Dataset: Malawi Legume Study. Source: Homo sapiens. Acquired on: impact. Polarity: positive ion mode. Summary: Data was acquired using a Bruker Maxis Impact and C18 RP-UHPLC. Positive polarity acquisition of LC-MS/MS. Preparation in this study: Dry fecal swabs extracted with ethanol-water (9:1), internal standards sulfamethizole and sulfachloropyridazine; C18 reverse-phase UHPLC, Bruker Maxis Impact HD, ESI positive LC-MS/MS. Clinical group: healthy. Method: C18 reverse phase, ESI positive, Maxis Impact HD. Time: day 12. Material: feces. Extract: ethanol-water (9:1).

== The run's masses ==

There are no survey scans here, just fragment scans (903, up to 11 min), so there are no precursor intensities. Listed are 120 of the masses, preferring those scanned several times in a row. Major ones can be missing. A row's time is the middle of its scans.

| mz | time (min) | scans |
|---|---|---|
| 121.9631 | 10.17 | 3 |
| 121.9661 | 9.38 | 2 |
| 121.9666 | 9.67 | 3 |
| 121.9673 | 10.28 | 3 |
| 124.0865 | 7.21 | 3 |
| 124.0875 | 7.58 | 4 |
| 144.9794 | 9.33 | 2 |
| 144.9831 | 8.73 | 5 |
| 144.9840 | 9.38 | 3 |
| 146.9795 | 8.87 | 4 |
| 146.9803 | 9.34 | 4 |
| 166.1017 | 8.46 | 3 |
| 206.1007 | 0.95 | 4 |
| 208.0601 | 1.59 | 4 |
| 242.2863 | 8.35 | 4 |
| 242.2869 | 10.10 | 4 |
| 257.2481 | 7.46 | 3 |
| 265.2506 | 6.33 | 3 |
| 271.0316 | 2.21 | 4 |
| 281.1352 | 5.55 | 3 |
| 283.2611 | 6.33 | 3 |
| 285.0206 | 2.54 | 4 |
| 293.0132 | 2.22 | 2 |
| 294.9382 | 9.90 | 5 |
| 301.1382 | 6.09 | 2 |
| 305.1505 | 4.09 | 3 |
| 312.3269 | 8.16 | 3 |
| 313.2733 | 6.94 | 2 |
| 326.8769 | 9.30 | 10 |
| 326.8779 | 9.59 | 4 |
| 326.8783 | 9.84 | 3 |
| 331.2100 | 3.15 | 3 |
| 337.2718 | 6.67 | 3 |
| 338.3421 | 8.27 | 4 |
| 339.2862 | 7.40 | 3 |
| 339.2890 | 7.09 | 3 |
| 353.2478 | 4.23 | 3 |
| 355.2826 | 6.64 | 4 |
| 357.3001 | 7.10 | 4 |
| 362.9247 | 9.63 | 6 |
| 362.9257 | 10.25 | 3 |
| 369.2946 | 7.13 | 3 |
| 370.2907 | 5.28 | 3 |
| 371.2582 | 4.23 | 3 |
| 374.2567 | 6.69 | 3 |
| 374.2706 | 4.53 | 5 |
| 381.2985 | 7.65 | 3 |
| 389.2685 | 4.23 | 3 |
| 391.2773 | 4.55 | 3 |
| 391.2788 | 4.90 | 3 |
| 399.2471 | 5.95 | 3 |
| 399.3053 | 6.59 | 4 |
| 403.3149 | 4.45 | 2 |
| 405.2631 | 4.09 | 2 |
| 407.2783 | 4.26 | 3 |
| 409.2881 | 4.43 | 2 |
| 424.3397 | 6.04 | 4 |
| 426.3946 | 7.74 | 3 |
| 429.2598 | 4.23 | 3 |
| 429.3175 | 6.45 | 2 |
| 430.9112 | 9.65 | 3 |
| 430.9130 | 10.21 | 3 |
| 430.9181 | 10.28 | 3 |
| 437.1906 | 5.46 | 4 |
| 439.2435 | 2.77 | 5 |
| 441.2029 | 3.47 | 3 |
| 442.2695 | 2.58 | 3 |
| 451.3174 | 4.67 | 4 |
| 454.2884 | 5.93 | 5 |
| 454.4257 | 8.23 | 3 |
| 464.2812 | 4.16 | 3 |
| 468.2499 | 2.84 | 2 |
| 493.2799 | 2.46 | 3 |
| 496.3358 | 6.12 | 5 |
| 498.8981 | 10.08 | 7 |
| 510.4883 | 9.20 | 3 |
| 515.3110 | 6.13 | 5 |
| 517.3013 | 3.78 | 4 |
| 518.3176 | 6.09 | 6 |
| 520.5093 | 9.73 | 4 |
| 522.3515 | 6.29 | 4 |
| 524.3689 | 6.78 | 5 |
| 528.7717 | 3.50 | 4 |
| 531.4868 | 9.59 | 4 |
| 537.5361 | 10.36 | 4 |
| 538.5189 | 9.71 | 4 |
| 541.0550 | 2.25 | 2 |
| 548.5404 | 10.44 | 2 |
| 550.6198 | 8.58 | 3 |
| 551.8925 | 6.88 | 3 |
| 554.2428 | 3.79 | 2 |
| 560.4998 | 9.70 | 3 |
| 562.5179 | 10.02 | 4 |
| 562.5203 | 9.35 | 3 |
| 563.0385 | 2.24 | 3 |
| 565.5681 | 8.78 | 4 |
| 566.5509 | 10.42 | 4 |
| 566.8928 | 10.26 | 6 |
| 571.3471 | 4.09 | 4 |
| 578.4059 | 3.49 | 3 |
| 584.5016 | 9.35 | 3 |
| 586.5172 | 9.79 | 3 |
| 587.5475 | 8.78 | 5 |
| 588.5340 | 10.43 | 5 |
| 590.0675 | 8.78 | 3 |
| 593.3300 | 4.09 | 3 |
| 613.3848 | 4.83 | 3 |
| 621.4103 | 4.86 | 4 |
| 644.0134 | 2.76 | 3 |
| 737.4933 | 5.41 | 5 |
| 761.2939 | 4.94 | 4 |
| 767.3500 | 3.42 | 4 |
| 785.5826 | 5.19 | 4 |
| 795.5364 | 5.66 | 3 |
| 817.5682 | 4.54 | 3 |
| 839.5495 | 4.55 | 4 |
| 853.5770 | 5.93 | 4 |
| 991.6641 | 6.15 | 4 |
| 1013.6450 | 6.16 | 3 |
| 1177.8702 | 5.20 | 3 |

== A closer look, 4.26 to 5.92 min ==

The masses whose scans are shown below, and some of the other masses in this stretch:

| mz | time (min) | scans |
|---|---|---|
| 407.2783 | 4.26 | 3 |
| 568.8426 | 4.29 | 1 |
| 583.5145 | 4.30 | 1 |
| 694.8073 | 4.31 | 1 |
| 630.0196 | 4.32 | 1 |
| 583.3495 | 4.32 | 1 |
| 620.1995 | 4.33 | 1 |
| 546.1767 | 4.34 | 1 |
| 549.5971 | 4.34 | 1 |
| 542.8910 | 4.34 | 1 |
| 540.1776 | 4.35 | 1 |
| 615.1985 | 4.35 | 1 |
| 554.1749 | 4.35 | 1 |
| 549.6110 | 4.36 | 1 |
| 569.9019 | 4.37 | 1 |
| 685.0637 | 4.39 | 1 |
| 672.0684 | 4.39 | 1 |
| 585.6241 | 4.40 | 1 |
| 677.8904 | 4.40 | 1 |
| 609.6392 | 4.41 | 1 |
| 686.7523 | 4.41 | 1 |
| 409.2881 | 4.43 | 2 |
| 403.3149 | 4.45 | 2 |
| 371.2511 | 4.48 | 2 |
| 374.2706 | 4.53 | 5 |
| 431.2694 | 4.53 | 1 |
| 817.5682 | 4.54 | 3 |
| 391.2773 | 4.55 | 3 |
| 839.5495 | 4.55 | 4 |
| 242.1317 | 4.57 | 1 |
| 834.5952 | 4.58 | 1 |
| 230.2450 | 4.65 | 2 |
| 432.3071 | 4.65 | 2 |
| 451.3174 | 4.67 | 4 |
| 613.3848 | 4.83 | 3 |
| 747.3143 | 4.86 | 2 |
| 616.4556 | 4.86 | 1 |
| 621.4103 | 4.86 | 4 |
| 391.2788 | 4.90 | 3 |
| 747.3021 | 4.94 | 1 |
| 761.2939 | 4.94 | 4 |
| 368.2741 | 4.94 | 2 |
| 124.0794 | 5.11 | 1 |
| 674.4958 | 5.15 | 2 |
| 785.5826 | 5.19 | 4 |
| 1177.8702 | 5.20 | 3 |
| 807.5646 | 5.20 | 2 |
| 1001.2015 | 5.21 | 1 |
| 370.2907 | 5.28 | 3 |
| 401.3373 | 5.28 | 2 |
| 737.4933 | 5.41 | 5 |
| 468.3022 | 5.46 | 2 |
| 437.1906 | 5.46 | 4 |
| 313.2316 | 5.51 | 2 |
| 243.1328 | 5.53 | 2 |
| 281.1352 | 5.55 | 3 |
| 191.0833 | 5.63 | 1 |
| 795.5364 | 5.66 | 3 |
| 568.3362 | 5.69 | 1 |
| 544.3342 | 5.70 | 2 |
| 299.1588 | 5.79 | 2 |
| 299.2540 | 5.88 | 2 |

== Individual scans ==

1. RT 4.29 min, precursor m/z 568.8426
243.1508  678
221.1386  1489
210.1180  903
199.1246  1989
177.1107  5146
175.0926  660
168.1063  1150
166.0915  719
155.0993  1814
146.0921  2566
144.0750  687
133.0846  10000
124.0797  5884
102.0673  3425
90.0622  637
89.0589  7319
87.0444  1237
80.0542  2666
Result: Small ions: 89.0589 C4H9O2+, 87.0444 C4H7O2+.

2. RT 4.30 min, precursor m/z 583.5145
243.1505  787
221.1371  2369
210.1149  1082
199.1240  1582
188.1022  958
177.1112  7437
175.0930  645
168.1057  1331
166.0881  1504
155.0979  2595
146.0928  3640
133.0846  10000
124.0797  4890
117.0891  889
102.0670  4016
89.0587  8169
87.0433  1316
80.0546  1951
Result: Small ions: 89.0587 C4H9O2+, 87.0433 C4H7O2+.

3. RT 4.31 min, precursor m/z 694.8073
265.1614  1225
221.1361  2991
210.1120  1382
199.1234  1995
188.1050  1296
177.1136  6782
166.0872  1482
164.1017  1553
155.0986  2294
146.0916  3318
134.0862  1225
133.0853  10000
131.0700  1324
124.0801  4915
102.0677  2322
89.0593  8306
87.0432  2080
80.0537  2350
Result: Small ions: 146.0916 C5H12N3O2+, 89.0593 C4H9O2+, 87.0432 C4H7O2+.

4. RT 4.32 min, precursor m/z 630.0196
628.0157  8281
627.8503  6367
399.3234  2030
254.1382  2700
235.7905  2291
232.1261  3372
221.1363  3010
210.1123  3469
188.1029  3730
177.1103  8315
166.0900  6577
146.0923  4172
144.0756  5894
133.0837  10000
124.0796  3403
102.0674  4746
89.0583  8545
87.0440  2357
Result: Small ions: 144.0756 C5H10N3O2+, 87.0440 C4H7O2+.

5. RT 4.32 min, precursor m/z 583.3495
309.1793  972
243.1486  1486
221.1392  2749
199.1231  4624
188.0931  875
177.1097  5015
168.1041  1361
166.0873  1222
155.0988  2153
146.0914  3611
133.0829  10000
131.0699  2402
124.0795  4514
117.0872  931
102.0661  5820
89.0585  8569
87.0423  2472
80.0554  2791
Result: Small ions: 146.0914 C5H12N3O2+, 89.0585 C4H9O2+.

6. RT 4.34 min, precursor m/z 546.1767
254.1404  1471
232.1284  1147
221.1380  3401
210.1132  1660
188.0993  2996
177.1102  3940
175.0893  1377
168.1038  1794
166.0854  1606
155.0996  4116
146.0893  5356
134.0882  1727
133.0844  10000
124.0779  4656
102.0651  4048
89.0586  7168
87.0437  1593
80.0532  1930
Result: Small ions: 102.0651 C3H8N3O+, 89.0586 C4H9O2+, 87.0437 C4H7O2+.

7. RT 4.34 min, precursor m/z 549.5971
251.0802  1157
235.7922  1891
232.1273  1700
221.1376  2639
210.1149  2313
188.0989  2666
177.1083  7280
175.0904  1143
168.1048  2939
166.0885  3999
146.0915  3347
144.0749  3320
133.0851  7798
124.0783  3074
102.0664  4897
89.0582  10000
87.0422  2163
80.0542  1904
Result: Small ions: 146.0915 C5H12N3O2+.

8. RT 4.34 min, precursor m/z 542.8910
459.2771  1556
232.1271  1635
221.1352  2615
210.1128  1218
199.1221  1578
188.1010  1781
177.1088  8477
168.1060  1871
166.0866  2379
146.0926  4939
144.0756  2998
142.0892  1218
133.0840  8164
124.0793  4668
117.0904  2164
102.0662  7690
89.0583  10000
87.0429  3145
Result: Small ions: 144.0756 C5H10N3O2+, 87.0429 C4H7O2+.

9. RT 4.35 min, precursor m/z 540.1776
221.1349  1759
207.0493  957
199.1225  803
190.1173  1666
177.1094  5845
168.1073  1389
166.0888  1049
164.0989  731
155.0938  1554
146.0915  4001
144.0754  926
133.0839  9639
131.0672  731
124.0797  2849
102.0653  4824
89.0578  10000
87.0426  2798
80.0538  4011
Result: Small ions: 146.0915 C5H12N3O2+, 102.0653 C3H8N3O+.

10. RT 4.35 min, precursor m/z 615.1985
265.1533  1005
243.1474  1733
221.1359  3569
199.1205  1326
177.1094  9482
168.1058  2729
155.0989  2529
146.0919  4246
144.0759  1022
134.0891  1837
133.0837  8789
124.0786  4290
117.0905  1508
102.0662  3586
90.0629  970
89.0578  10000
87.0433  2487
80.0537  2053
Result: Small ions: 146.0919 C5H12N3O2+, 144.0759 C5H10N3O2+, 87.0433 C4H7O2+.

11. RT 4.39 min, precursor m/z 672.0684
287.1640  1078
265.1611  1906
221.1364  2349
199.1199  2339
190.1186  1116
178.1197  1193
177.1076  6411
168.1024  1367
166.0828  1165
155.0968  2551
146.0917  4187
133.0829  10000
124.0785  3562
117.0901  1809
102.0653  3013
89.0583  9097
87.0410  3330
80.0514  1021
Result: Small ions: 146.0917 C5H12N3O2+, 102.0653 C3H8N3O+.

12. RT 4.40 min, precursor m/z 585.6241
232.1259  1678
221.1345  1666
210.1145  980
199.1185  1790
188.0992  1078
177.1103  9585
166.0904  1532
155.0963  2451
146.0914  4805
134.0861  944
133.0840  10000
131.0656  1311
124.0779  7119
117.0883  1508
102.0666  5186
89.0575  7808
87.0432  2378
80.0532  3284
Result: Small ions: 146.0914 C5H12N3O2+, 87.0432 C4H7O2+.

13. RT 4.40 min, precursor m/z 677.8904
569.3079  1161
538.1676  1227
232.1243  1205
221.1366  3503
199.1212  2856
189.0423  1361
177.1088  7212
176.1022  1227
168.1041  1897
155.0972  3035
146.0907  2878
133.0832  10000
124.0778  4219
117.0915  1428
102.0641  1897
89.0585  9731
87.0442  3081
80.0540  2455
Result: Small ions: 89.0585 C4H9O2+, 87.0442 C4H7O2+.

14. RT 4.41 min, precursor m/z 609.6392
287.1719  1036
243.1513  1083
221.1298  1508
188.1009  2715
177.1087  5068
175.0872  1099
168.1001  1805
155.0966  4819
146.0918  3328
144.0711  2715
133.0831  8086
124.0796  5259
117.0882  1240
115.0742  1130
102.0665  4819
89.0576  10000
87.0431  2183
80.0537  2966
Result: Small ions: 146.0918 C5H12N3O2+, 87.0431 C4H7O2+.

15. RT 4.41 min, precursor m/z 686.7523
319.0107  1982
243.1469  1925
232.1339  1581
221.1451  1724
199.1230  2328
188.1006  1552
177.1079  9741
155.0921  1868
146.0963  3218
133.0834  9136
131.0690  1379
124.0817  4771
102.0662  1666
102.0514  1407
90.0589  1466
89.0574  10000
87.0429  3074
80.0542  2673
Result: Small ions: 146.0963 C10H12N+, 87.0429 C4H7O2+.

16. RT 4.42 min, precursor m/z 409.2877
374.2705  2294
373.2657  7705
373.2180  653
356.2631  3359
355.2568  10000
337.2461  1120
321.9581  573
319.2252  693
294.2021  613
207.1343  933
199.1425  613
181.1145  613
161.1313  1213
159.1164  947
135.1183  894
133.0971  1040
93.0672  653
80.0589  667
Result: Precursor loses 2 H2O to 373.2657, 3 H2O to 355.2568.

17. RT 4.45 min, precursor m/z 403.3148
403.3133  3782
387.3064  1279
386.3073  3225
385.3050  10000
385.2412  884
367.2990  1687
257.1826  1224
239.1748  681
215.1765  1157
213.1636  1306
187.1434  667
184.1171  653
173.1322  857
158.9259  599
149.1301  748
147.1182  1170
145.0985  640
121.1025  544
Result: Best ion formula, uncertain: C21H43N2O5+. This scan alone may not settle the call. (p = 0.72).
Peak assignments: 121.1025 = C9H13+ | 145.0985 = C6H13N2O2+ | 147.1182 = C11H15+ | 173.1322 = C13H17+ | 187.1434 = C9H19N2O2+ | 213.1636 = C16H21+ | 215.1765 = C11H23N2O2+ | 385.3050 = C21H41N2O4+ (loss of H2O) | 403.3133 = precursor

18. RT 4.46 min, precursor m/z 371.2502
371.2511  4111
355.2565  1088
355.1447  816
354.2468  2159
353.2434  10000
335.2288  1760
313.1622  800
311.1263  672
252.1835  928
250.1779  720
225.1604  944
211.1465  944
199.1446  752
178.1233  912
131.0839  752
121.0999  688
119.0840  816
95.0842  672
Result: Precursor loses 2 H2O to 335.2288.

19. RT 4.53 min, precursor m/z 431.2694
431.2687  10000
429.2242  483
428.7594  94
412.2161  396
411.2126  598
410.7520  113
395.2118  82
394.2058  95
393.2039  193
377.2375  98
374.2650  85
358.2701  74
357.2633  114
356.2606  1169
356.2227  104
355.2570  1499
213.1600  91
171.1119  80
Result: Best ion formula, uncertain: C31H36Na+. Possibly formed in the source.

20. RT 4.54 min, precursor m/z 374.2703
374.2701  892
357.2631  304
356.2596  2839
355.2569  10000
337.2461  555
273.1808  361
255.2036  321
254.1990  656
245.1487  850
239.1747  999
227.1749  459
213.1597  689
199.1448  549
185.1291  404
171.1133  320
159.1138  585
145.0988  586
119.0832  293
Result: Best ion formula, uncertain: C23H36NO3+. This scan alone may not settle the call. Much of the strong signal is not assigned to this ion.

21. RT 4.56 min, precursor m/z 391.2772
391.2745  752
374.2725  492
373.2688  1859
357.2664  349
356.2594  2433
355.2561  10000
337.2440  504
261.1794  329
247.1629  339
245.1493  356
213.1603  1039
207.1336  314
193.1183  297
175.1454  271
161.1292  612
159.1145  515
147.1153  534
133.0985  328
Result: Precursor loses H2O to 373.2688, 2 H2O to 355.2561.

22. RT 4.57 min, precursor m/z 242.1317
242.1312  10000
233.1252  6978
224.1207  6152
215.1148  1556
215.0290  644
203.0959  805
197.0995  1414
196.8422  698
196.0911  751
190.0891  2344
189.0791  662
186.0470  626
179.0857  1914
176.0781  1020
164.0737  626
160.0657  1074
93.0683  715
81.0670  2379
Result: Precursor loses H2O to 224.1207, C2H6O to 196.0911.

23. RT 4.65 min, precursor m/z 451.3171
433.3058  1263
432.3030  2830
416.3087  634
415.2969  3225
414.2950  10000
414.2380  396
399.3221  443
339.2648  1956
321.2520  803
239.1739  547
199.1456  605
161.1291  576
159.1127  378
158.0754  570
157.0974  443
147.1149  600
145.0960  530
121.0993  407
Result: Best ion formula, uncertain: C25H43N2O5+. This scan alone may not settle the call. Much of the strong signal is not assigned to this ion.

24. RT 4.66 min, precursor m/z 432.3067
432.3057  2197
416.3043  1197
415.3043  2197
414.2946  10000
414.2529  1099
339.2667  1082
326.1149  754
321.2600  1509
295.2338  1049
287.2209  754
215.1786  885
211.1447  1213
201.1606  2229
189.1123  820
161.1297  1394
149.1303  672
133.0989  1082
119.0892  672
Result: Formula candidates: C21H42N3O6+ 0.57. If right, neutral C21H41N3O6, [M+H]+. Under C21H42N3O6+: assigned ions: 414.2946 C21H40N3O5+, 339.2667 C19H35N2O3+, 287.2209 C16H31O4+, 215.1786 C16H23+, 211.1447 C11H19N2O2+, 201.1606 C10H21N2O2+, 189.1123 C9H17O4+, 161.1297 C7H17N2O2+. Precursor loses H2O to 414.2946.

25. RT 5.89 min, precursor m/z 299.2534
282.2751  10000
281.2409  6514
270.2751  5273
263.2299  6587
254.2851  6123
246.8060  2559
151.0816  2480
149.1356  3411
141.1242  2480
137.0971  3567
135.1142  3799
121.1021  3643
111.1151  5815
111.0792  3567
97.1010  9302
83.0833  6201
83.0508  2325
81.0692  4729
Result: Small ions: 97.1010 C7H13+.

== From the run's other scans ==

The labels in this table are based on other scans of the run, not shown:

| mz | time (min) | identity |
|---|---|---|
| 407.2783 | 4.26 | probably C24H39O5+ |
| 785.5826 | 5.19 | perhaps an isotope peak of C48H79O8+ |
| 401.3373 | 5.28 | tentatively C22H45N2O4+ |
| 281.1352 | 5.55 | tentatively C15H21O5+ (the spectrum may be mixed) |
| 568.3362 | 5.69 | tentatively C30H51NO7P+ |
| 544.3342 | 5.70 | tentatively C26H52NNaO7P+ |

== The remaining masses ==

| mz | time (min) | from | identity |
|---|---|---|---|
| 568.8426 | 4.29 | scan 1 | unknown |
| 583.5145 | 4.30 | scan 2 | unknown |
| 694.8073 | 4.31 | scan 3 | unknown |
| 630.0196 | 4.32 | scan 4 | unknown |
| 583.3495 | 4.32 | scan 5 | unknown |
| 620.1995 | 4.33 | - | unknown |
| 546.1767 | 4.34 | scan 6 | unknown |
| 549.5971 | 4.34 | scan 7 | unknown |
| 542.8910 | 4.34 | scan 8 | unknown |
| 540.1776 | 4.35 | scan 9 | unknown |
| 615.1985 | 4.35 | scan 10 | unknown |
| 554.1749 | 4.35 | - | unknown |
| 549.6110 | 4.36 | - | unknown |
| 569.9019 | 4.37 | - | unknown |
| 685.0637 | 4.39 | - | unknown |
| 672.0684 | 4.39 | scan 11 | unknown |
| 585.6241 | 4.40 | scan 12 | unknown |
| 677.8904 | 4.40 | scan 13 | unknown |
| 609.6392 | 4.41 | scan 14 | unknown |
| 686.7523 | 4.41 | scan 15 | unknown |
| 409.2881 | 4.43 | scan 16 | unknown |
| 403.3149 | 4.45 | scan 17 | tentatively C21H43N2O5+ |
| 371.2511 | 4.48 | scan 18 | unknown |
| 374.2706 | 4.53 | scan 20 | tentatively C23H36NO3+ (the spectrum may be mixed) |
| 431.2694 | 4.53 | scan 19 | tentatively C31H36Na+ |
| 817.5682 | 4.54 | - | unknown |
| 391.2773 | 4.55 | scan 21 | unknown |
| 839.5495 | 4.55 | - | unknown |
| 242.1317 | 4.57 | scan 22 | unknown |
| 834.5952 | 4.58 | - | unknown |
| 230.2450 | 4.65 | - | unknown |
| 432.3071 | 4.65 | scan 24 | unknown |
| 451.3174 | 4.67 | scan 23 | tentatively C25H43N2O5+ (the spectrum may be mixed) |
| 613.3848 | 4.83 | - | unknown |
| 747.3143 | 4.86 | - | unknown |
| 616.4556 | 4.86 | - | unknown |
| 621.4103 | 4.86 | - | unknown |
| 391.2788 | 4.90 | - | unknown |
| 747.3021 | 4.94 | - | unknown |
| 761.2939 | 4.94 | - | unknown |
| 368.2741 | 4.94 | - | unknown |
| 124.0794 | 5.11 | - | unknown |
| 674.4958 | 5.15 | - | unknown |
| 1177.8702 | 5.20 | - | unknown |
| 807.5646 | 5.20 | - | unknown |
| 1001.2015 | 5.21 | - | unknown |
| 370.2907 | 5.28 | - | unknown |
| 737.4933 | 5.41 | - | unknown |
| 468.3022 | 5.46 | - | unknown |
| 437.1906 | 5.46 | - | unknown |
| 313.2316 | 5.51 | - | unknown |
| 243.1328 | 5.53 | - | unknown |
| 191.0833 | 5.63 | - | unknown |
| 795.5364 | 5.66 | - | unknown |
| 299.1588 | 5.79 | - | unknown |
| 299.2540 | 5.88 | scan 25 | unknown |